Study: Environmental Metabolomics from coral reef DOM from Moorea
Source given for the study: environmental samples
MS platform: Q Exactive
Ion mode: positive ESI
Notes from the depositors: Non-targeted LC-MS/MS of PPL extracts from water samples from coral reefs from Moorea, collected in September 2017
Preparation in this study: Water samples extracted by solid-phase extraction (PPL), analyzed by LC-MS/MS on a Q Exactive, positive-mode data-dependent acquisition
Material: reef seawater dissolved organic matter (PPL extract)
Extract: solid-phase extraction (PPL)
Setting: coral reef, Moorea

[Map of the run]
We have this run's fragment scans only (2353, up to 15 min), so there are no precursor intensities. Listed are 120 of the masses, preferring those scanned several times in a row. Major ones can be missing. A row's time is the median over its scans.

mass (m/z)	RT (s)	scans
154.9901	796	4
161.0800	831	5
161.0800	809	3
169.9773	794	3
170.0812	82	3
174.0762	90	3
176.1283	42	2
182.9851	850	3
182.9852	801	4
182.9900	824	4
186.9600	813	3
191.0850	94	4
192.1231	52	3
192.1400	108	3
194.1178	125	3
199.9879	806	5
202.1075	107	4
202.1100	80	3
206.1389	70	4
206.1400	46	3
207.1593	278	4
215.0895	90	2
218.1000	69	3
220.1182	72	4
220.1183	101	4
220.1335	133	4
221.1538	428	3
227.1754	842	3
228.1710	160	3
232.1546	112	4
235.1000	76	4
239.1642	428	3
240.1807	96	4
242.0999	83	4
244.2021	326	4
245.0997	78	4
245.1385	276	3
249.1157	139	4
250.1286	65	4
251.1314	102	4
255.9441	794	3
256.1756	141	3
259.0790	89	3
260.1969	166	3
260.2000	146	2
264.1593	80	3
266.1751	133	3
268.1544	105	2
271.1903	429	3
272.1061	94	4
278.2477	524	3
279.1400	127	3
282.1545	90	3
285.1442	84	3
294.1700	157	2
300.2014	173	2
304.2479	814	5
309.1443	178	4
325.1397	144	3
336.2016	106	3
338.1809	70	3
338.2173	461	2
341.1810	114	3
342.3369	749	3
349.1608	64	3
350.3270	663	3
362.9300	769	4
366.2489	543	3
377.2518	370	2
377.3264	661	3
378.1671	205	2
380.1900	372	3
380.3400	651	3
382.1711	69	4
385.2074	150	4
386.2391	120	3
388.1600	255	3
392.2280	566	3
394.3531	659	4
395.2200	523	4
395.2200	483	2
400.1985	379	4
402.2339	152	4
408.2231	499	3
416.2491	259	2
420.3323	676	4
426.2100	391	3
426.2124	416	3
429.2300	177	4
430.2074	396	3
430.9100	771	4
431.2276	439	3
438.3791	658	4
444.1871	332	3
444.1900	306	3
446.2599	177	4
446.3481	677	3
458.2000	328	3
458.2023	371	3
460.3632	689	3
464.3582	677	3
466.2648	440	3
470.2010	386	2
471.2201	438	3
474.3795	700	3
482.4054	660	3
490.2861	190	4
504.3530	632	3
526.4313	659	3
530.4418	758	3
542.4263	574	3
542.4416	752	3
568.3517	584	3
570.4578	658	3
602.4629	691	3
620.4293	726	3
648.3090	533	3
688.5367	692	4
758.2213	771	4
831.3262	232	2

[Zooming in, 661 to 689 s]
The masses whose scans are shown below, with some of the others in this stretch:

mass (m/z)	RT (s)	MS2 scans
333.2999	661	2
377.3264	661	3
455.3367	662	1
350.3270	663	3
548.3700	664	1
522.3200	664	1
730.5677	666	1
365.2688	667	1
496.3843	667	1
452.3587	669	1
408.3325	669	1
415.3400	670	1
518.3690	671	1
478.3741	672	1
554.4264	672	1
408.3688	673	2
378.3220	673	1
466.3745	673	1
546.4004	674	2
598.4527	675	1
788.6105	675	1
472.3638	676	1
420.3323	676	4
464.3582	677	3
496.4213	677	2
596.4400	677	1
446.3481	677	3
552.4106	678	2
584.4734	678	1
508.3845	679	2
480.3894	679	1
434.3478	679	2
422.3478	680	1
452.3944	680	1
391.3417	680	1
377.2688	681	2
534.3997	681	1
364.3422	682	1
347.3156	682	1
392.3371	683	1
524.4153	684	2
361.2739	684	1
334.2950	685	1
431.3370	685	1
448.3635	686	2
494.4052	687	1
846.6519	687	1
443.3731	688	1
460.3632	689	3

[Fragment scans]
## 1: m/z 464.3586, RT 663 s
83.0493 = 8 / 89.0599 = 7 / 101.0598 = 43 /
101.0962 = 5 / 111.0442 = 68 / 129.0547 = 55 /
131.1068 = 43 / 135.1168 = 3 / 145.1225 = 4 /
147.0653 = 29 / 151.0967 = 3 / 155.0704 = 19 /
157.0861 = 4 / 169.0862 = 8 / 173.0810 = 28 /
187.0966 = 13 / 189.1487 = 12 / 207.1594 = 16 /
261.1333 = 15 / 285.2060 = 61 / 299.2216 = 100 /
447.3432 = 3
Ion C24H50NO7+, likely [M+NH4]+ of C24H46O7; structure open.
Annotated peaks: 83.0493 = C5H7O+; 101.0598 = C5H9O2+; 101.0962 = C6H13O+; 111.0442 = C6H7O2+; 129.0547 = C6H9O3+; 131.1068 = C7H15O2+; 147.0653 = C6H11O4+; 155.0704 = C8H11O3+; 169.0862 = C9H13O3+; 173.0810 = C8H13O4+; 187.0966 = C9H15O4+; 189.1487 = C10H21O3+; 207.1594 = C10H23O4+

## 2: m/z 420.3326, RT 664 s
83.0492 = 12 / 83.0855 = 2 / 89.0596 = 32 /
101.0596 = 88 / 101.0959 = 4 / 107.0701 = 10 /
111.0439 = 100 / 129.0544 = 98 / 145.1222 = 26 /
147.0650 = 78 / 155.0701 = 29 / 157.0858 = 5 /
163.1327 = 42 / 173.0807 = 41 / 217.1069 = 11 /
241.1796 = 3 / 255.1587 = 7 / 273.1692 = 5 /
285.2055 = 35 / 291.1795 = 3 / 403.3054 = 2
Ion C22H46NO6+, likely [M+NH4]+ of C22H42O6; structure open.
Candidates for C22H42O6 [M+NH4]+, with the chance of each: CCCCCCCCOC(=O)CCCCC(=O)OCCOCCOCCCC (in silico), p=0.13; CCCCOCCOCCOC(=O)CCCCC(=O)OCC(CC)CCCC, p=0.04; other, p=0.83
Annotated peaks: 83.0492 = C5H7O+; 101.0596 = C5H9O2+; 107.0701 = C4H11O3+; 111.0439 = C6H7O2+; 129.0544 = C6H9O3+; 145.1222 = C8H17O2+; 147.0650 = C6H11O4+; 155.0701 = C8H11O3+; 157.0858 = C8H13O3+; 163.1327 = C8H19O3+; 173.0807 = C8H13O4+; 217.1069 = C10H17O5+

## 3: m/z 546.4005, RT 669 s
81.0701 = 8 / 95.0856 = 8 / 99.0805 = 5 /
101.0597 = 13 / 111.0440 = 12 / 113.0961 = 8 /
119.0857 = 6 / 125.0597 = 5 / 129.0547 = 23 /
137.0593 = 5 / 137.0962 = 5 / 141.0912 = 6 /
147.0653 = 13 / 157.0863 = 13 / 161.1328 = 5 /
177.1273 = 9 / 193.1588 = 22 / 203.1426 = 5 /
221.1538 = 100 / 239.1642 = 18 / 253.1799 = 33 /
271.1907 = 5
Ion C29H56NO8+, likely [M+NH4]+ of C29H52O8; structure open.
Annotated peaks: 81.0701 = C6H9+; 95.0856 = C7H11+; 99.0805 = C6H11O+; 101.0597 = C5H9O2+; 111.0440 = C6H7O2+; 113.0961 = C7H13O+; 119.0857 = C9H11+; 125.0597 = C7H9O2+; 129.0547 = C6H9O3+; 137.0593 = C8H9O2+; 137.0962 = C9H13O+; 141.0912 = C8H13O2+; 147.0653 = C6H11O4+; 157.0863 = C8H13O3+; 161.1328 = C12H17+; 177.1273 = C12H17O+; 193.1588 = C13H21O+; 203.1426 = C14H19O+; 221.1538 = C14H21O2+; 239.1642 = C14H23O3+; 253.1799 = C15H25O3+; 271.1907 = C15H27O4+

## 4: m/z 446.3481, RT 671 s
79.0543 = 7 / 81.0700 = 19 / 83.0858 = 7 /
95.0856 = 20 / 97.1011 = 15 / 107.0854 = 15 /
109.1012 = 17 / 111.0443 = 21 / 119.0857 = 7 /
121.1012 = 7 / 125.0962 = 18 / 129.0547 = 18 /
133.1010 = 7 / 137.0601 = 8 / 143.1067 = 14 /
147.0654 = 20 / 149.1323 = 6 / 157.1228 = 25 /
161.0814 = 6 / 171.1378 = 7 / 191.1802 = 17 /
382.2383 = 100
Ion formula probably C24H48NO6+.
Candidates for C24H44O6 [M+NH4]+, with the chance of each: Sorbitan monooleate, CCCCCCCCC=CCCCCCCCC(=O)OCC(O)C1OCC(O)C1O, p=0.31; other, p=0.69
Annotated peaks: 79.0543 = C6H7+; 81.0700 = C6H9+; 83.0858 = C6H11+; 95.0856 = C7H11+; 97.1011 = C7H13+; 107.0854 = C8H11+; 109.1012 = C8H13+; 111.0443 = C6H7O2+; 119.0857 = C9H11+; 121.1012 = C9H13+; 125.0962 = C8H13O+; 129.0547 = C6H9O3+; 133.1010 = C10H13+; 137.0601 = C8H9O2+; 143.1067 = C8H15O2+; 147.0654 = C6H11O4+; 149.1323 = C11H17+; 157.1228 = C9H17O2+; 161.0814 = C7H13O4+; 171.1378 = C10H19O2+; 191.1802 = C14H23+

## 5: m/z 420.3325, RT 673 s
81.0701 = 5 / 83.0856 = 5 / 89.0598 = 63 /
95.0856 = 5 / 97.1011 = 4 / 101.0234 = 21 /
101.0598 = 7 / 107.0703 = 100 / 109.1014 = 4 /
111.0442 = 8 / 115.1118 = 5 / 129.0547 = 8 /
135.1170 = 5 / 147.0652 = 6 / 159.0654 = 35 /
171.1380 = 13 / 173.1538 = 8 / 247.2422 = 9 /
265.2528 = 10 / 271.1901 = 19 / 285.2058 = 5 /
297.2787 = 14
Ion formula probably C22H46NO6+.
Annotated peaks: 81.0701 = C6H9+; 83.0856 = C6H11+; 95.0856 = C7H11+; 97.1011 = C7H13+; 101.0234 = C4H5O3+; 101.0598 = C5H9O2+; 107.0703 = C4H11O3+; 109.1014 = C8H13+; 111.0442 = C6H7O2+; 115.1118 = C7H15O+; 129.0547 = C6H9O3+; 135.1170 = C10H15+; 147.0652 = C6H11O4+; 159.0654 = C7H11O4+; 171.1380 = C10H19O2+; 173.1538 = C10H21O2+; 297.2787 = C19H37O2+

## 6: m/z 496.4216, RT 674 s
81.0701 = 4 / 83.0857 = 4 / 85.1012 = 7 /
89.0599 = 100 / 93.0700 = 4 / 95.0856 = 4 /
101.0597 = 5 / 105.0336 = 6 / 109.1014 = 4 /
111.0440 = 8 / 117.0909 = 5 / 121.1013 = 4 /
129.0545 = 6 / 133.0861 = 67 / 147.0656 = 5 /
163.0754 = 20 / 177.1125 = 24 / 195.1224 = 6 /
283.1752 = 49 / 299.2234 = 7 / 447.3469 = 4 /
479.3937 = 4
Ion C26H58NO7+, likely [M+NH4]+ of C26H54O7; structure open.
Annotated peaks: 81.0701 = C6H9+; 85.1012 = C6H13+; 93.0700 = C7H9+; 95.0856 = C7H11+; 101.0597 = C5H9O2+; 105.0336 = C7H5O+; 109.1014 = C8H13+; 111.0440 = C6H7O2+; 117.0909 = C6H13O2+; 129.0545 = C6H9O3+; 147.0656 = C6H11O4+; 163.0754 = C10H11O2+; 195.1224 = C8H19O5+; 283.1752 = C12H27O7+

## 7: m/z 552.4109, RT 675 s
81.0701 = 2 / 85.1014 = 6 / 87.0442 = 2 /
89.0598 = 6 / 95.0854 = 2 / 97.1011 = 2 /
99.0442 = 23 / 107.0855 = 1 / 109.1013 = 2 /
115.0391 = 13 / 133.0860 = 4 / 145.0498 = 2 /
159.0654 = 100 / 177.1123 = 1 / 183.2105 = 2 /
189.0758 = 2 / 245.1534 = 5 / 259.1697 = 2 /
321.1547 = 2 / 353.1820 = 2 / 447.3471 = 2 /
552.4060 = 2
Ion C28H58NO9+, likely [M+NH4]+ of C28H54O9; structure open.
Candidates for C28H54O9 [M+NH4]+, with the chance of each: CCCCCCCCCCCCCOCCOCCOCCOCCOCCOC(=O)CCC(=O)OC (in silico), p=0.14; CCCCCCCCCCCCCOCCOCCOCCOCCOCCOC(=O)CCCC(=O)O (in silico), p=0.03; other, p=0.83
Annotated peaks: 85.1014 = C6H13+; 89.0598 = C4H9O2+; 99.0442 = C5H7O2+; 115.0391 = C5H7O3+; 133.0860 = C6H13O3+; 159.0654 = C7H11O4+; 245.1534 = C16H21O2+; 552.4060 = precursor

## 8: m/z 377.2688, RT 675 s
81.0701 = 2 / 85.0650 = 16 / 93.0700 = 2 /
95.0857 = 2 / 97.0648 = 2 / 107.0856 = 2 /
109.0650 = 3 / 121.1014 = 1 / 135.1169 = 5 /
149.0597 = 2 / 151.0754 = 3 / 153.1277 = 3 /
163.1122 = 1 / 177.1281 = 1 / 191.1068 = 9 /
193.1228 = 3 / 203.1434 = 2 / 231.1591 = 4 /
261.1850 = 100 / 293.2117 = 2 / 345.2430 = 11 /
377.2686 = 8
Ion formula C23H37O4+; adduct and structure open.
Annotated peaks: 85.0650 = C5H9O+; 135.1169 = C10H15+; 191.1068 = C12H15O2+; 231.1591 = C12H23O4+; 261.1850 = C17H25O2+; 345.2430 = C22H33O3+ (loss of CH4O); 377.2686 = precursor

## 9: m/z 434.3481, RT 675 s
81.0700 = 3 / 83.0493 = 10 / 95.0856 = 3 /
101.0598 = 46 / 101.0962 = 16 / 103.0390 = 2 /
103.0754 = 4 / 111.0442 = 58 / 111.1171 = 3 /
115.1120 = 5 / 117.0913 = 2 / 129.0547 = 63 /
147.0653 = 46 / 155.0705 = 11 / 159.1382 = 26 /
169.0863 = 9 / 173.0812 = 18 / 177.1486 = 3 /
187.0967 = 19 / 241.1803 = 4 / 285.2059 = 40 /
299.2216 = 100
Ion formula probably C23H48NO6+.
Annotated peaks: 83.0493 = C5H7O+; 101.0598 = C5H9O2+; 101.0962 = C6H13O+; 103.0754 = C5H11O2+; 111.0442 = C6H7O2+; 115.1120 = C7H15O+; 129.0547 = C6H9O3+; 147.0653 = C6H11O4+; 155.0705 = C8H11O3+; 159.1382 = C9H19O2+; 169.0863 = C9H13O3+; 173.0812 = C8H13O4+; 187.0967 = C9H15O4+

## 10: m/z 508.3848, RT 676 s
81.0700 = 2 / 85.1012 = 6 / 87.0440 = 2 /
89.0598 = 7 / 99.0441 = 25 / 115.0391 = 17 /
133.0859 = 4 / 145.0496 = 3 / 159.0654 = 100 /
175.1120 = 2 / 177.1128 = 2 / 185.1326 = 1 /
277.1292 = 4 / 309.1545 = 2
Ion C26H54NO8+, likely [M+NH4]+ of C26H50O8; structure open. Likely class: Carboxylic acids and derivatives.
Candidates for C26H50O8 [M+NH4]+, with the chance of each: CCCCCCCCCCCCCOCCOCCOCCOCCOC(=O)CCC(=O)OC (in silico), p=0.19; other, p=0.81
Annotated peaks: 85.1012 = C6H13+; 89.0598 = C4H9O2+; 99.0441 = C5H7O2+; 115.0391 = C5H7O3+; 133.0859 = C6H13O3+; 159.0654 = C7H11O4+

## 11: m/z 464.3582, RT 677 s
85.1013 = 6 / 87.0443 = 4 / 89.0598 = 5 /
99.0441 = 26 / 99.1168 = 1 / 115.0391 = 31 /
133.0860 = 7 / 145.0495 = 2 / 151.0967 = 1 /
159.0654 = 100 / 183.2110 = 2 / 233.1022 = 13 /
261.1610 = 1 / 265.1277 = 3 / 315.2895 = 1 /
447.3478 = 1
Ion C24H50NO7+, likely [M+NH4]+ of C24H46O7; structure open.
Annotated peaks: 85.1013 = C6H13+; 99.0441 = C5H7O2+; 115.0391 = C5H7O3+; 159.0654 = C7H11O4+; 233.1022 = C10H17O6+

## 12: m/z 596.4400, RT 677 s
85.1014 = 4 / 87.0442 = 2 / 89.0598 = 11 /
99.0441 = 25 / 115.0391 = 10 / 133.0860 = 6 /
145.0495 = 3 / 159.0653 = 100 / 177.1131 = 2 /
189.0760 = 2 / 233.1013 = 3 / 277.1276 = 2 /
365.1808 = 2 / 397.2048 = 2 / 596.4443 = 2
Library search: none. Formula: undetermined. By mass alone: 159.0653 C7H11O4+, 133.0860 C6H13O3+, 115.0391 C5H7O3+, 99.0441 C5H7O2+, 89.0598 C4H9O2+.

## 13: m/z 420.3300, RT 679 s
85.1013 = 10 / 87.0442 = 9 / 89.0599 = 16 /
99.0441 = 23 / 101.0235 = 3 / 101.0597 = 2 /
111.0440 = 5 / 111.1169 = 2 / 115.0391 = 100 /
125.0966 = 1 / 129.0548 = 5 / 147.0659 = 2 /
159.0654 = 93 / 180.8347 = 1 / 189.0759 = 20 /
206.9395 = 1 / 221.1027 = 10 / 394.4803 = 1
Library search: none. Formula: undetermined. By mass alone: 159.0654 C7H11O4+, 129.0548 C6H9O3+, 115.0391 C5H7O3+, 111.0440 C6H7O2+, 99.0441 C5H7O2+, 89.0599 C4H9O2+, 87.0442 C4H7O2+, 85.1013 C6H13+.

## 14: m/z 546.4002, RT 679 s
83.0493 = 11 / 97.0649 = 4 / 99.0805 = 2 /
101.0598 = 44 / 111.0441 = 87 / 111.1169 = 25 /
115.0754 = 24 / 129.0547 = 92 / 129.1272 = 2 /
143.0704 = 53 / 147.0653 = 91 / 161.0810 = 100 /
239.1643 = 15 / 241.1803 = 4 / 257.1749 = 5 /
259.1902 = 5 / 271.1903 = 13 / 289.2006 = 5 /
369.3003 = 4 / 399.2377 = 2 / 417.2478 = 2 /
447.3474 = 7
[M+NH4]+ of C29H52O8; a weak lead is CCCCCCC(=O)OCCCCCC(=O)OCCCCCC(=O)OCCCCCC(=O)OCCCC or something close to it.
Annotated peaks: 83.0493 = C5H7O+; 97.0649 = C6H9O+; 101.0598 = C5H9O2+; 111.0441 = C6H7O2+; 111.1169 = C8H15+; 115.0754 = C6H11O2+; 129.0547 = C6H9O3+; 143.0704 = C7H11O3+; 147.0653 = C6H11O4+; 161.0810 = C7H13O4+; 239.1643 = C14H23O3+; 257.1749 = C14H25O4+; 259.1902 = C14H27O4+; 271.1903 = C15H27O4+; 289.2006 = C15H29O5+; 447.3474 = C28H47O4+

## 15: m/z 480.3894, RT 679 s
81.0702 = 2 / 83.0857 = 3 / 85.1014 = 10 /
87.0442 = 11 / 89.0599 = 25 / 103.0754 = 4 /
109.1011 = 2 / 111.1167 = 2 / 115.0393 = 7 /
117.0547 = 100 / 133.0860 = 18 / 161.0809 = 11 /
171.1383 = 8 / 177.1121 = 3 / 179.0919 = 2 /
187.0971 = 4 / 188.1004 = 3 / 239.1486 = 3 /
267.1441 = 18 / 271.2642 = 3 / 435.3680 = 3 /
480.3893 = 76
Ion C25H54NO7+, likely [M+NH4]+ of C25H50O7; structure open. Likely class: Carboxylic acids and derivatives.
Candidates for C25H50O7 [M+NH4]+, with the chance of each: CCCCCCCCCCCCCCOCCOCCOCCOCCOCC(=O)OC (in silico), p=0.22; other, p=0.78
Annotated peaks: 85.1014 = C6H13+; 87.0442 = C4H7O2+; 103.0754 = C5H11O2+; 115.0393 = C5H7O3+; 117.0547 = C5H9O3+; 161.0809 = C7H13O4+; 171.1383 = C10H19O2+; 187.0971 = C9H15O4+; 267.1441 = C11H23O7+; 480.3893 = precursor

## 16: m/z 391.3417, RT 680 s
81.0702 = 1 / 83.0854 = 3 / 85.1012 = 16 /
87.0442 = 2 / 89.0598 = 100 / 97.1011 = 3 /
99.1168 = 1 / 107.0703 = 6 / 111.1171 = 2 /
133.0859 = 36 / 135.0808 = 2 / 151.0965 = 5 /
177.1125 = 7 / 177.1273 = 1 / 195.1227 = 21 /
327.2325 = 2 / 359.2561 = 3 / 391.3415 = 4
Ion formula C22H47O5+; adduct and structure open.
Annotated peaks: 85.1012 = C6H13+; 107.0703 = C4H11O3+; 151.0965 = C6H15O4+; 195.1227 = C8H19O5+; 391.3415 = precursor

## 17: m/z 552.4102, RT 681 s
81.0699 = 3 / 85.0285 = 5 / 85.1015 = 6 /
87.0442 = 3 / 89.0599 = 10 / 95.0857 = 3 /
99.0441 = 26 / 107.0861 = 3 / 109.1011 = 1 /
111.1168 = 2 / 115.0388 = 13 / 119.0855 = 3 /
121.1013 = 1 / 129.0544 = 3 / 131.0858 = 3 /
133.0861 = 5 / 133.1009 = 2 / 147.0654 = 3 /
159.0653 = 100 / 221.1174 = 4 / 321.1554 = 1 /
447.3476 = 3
Ion C28H58NO9+, likely [M+NH4]+ of C28H54O9; structure open.
Candidates for C28H54O9 [M+NH4]+, with the chance of each: CCCCCCCCCCCCCOCCOCCOCCOCCOCCOC(=O)CCC(=O)OC (in silico), p=0.14; CCCCCCCCCCCCCOCCOCCOCCOCCOCCOC(=O)CCCC(=O)O (in silico), p=0.03; other, p=0.83
Annotated peaks: 85.0285 = C4H5O2+; 85.1015 = C6H13+; 89.0599 = C4H9O2+; 99.0441 = C5H7O2+; 115.0388 = C5H7O3+; 133.0861 = C6H13O3+; 159.0653 = C7H11O4+

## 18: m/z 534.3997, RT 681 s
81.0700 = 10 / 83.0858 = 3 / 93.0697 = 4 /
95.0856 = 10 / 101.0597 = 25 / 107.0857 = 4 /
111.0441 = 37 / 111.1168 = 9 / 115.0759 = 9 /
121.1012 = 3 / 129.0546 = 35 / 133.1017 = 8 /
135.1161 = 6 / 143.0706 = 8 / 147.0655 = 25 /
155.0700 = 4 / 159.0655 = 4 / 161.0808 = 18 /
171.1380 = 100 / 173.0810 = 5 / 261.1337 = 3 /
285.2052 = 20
Ion C28H56NO8+, likely [M+NH4]+ of C28H52O8; structure open.
Annotated peaks: 81.0700 = C6H9+; 95.0856 = C7H11+; 101.0597 = C5H9O2+; 107.0857 = C8H11+; 111.0441 = C6H7O2+; 111.1168 = C8H15+; 115.0759 = C6H11O2+; 129.0546 = C6H9O3+; 133.1017 = C10H13+; 135.1161 = C10H15+; 143.0706 = C7H11O3+; 147.0655 = C6H11O4+; 161.0808 = C7H13O4+; 171.1380 = C10H19O2+; 173.0810 = C8H13O4+; 285.2052 = C16H29O4+

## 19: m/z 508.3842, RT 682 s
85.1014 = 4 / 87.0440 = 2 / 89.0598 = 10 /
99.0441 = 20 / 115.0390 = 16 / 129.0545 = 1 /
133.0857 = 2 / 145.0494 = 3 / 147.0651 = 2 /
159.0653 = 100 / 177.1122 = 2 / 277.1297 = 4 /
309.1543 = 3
Ion C26H54NO8+, likely [M+NH4]+ of C26H50O8; structure open.
Candidates for C26H50O8 [M+NH4]+, with the chance of each: CCCCCCCCCCCCCOCCOCCOCCOCCOC(=O)CCC(=O)OC (in silico), p=0.19; other, p=0.81
Annotated peaks: 89.0598 = C4H9O2+; 99.0441 = C5H7O2+; 115.0390 = C5H7O3+; 159.0653 = C7H11O4+

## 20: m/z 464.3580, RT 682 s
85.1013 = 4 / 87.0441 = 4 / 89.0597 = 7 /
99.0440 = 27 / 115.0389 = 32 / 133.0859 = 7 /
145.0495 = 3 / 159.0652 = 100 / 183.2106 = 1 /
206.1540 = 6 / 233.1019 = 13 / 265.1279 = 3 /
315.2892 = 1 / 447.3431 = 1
Ion C24H50NO7+, likely [M+NH4]+ of C24H46O7; structure open.
Annotated peaks: 85.1013 = C6H13+; 87.0441 = C4H7O2+; 99.0440 = C5H7O2+; 115.0389 = C5H7O3+; 159.0652 = C7H11O4+; 206.1540 = C13H20NO+; 233.1019 = C10H17O6+

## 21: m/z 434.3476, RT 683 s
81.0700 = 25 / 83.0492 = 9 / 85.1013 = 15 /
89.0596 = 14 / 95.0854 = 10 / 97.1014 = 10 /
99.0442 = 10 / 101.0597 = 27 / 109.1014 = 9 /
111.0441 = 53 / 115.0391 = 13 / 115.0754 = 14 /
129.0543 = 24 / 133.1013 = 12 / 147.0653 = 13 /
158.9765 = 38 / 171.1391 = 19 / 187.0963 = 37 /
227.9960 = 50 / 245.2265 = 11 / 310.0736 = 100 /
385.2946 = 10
Ion C23H48NO6+, likely [M+NH4]+ of C23H44O6; structure open. A better scan would help confirm this.
Annotated peaks: 81.0700 = C6H9+; 83.0492 = C5H7O+; 85.1013 = C6H13+; 95.0854 = C7H11+; 97.1014 = C7H13+; 99.0442 = C5H7O2+; 101.0597 = C5H9O2+; 109.1014 = C8H13+; 111.0441 = C6H7O2+; 115.0391 = C5H7O3+; 115.0754 = C6H11O2+; 129.0543 = C6H9O3+; 133.1013 = C10H13+; 147.0653 = C6H11O4+; 187.0963 = C9H15O4+; 385.2946 = C22H41O5+

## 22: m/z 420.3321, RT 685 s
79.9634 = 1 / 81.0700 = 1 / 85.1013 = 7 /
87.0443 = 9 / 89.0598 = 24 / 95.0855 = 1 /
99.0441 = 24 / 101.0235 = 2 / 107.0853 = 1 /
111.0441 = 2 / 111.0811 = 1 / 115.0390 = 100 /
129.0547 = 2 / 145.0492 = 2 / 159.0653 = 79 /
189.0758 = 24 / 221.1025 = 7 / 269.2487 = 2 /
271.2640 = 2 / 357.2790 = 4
Ion C22H46NO6+, likely [M+NH4]+ of C22H42O6; structure open. A better scan would help confirm this.
Annotated peaks: 85.1013 = C6H13+; 87.0443 = C4H7O2+; 99.0441 = C5H7O2+; 115.0390 = C5H7O3+; 159.0653 = C7H11O4+; 189.0758 = C8H13O5+; 221.1025 = C9H17O6+

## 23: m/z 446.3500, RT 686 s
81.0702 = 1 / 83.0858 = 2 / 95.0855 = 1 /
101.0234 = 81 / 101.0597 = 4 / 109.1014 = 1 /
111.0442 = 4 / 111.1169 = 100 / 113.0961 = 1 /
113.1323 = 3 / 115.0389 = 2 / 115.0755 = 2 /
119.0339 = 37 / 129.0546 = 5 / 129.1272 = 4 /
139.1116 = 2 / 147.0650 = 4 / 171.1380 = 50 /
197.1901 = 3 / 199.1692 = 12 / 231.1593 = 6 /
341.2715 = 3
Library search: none. Formula: undetermined. By mass alone: 171.1380 C10H19O2+, 119.0339 C4H7O4+, 111.1169 C8H15+, 101.0234 C4H5O3+.

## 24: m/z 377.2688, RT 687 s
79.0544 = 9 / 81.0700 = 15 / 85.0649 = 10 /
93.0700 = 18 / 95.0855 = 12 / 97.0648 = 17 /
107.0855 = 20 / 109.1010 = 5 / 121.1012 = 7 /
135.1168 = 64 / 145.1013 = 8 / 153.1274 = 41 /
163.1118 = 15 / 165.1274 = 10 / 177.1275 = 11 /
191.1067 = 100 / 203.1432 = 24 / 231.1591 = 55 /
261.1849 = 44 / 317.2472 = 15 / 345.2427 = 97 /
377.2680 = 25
Ion formula C23H37O4+; adduct and structure open.
Annotated peaks: 79.0544 = C6H7+; 81.0700 = C6H9+; 85.0649 = C5H9O+; 93.0700 = C7H9+; 95.0855 = C7H11+; 97.0648 = C6H9O+; 107.0855 = C8H11+; 109.1010 = C8H13+; 121.1012 = C9H13+; 135.1168 = C10H15+; 145.1013 = C11H13+; 153.1274 = C10H17O+; 163.1118 = C11H15O+; 165.1274 = C11H17O+; 177.1275 = C12H17O+; 191.1067 = C12H15O2+; 203.1432 = C14H19O+; 231.1591 = C12H23O4+; 261.1849 = C17H25O2+; 317.2472 = C21H33O2+ (loss of C2H4O2); 345.2427 = C22H33O3+ (loss of CH4O); 377.2680 = precursor

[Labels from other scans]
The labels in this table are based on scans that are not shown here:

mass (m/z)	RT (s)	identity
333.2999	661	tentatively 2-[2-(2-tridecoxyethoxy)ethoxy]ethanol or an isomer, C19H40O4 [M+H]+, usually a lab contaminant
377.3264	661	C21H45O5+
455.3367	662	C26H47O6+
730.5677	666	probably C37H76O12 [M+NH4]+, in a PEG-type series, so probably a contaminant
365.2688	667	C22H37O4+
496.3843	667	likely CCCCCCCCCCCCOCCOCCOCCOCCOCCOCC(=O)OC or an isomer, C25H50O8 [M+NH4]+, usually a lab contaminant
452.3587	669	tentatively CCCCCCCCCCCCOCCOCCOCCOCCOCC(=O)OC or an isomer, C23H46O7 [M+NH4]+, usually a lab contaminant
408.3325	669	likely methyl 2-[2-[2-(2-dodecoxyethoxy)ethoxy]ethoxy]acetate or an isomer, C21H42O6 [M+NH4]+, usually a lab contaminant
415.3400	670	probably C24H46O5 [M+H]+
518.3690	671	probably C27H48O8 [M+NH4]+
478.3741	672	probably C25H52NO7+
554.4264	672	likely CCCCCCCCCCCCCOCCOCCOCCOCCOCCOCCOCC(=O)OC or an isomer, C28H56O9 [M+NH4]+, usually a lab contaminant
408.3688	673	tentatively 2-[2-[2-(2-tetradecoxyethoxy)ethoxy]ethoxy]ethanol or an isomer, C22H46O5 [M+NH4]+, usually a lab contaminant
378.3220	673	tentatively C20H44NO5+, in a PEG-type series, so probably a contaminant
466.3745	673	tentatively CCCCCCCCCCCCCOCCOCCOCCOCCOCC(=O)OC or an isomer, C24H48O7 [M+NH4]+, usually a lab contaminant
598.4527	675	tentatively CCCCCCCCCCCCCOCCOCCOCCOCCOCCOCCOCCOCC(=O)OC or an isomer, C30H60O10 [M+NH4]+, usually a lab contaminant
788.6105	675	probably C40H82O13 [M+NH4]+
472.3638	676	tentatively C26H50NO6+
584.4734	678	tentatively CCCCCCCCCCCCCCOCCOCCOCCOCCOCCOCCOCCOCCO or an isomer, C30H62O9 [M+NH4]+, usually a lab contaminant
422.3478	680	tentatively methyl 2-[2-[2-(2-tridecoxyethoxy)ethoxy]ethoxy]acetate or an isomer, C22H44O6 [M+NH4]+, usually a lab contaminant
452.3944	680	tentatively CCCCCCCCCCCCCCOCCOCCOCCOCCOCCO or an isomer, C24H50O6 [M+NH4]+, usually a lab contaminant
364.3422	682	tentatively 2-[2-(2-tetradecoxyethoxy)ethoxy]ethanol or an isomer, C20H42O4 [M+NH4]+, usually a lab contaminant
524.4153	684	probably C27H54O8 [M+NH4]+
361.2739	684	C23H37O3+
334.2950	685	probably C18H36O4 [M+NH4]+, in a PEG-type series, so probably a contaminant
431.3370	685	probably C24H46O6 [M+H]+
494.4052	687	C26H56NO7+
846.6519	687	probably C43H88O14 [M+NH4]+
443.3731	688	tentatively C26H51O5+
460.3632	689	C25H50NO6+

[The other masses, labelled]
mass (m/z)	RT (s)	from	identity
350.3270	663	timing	probably [M+NH4]+ of the molecule that gives 333.2999 (tentatively 2-[2-(2-tridecoxyethoxy)ethoxy]ethanol or an isomer), usually a lab contaminant
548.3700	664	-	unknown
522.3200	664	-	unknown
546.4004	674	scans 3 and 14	tentatively CCCCCCC(=O)OCCCCCC(=O)OCCCCCC(=O)OCCCCCC(=O)OCCCC or an isomer, C29H52O8 [M+NH4]+
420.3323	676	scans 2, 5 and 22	probably C22H42O6 [M+NH4]+
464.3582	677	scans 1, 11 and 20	probably C24H46O7 [M+NH4]+
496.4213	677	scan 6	probably C26H54O7 [M+NH4]+, in a PEG-type series, so probably a contaminant
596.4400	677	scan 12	unknown
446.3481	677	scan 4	tentatively C24H48NO6+
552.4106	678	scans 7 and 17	probably C28H54O9 [M+NH4]+
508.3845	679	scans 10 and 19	probably C26H50O8 [M+NH4]+
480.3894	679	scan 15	probably C25H50O7 [M+NH4]+
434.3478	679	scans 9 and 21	probably C23H44O6 [M+NH4]+
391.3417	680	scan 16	C22H47O5+
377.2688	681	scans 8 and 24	C23H37O4+
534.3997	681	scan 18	probably C28H52O8 [M+NH4]+
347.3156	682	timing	probably [M+H]+ of the molecule that gives 364.3422 (tentatively 2-[2-(2-tetradecoxyethoxy)ethoxy]ethanol or an isomer), usually a lab contaminant
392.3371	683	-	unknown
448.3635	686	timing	probably [M+NH4]+ of the molecule that gives 431.3370 (C24H46O6)

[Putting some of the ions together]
- At 661 s, 2 masses probably come from one molecule, tentatively 2-[2-(2-tridecoxyethoxy)ethoxy]ethanol or an isomer (C19H40O4), usually a lab contaminant: 333.2999 [M+H]+ and 350.3270 [M+NH4]+.
- At 682 s, 2 masses probably come from one molecule, tentatively 2-[2-(2-tetradecoxyethoxy)ethoxy]ethanol or an isomer (C20H42O4), usually a lab contaminant: 364.3422 [M+NH4]+ and 347.3156 [M+H]+.
- At 685 s, 2 masses probably come from one molecule, C24H46O6: 431.3370 [M+H]+ and 448.3635 [M+NH4]+.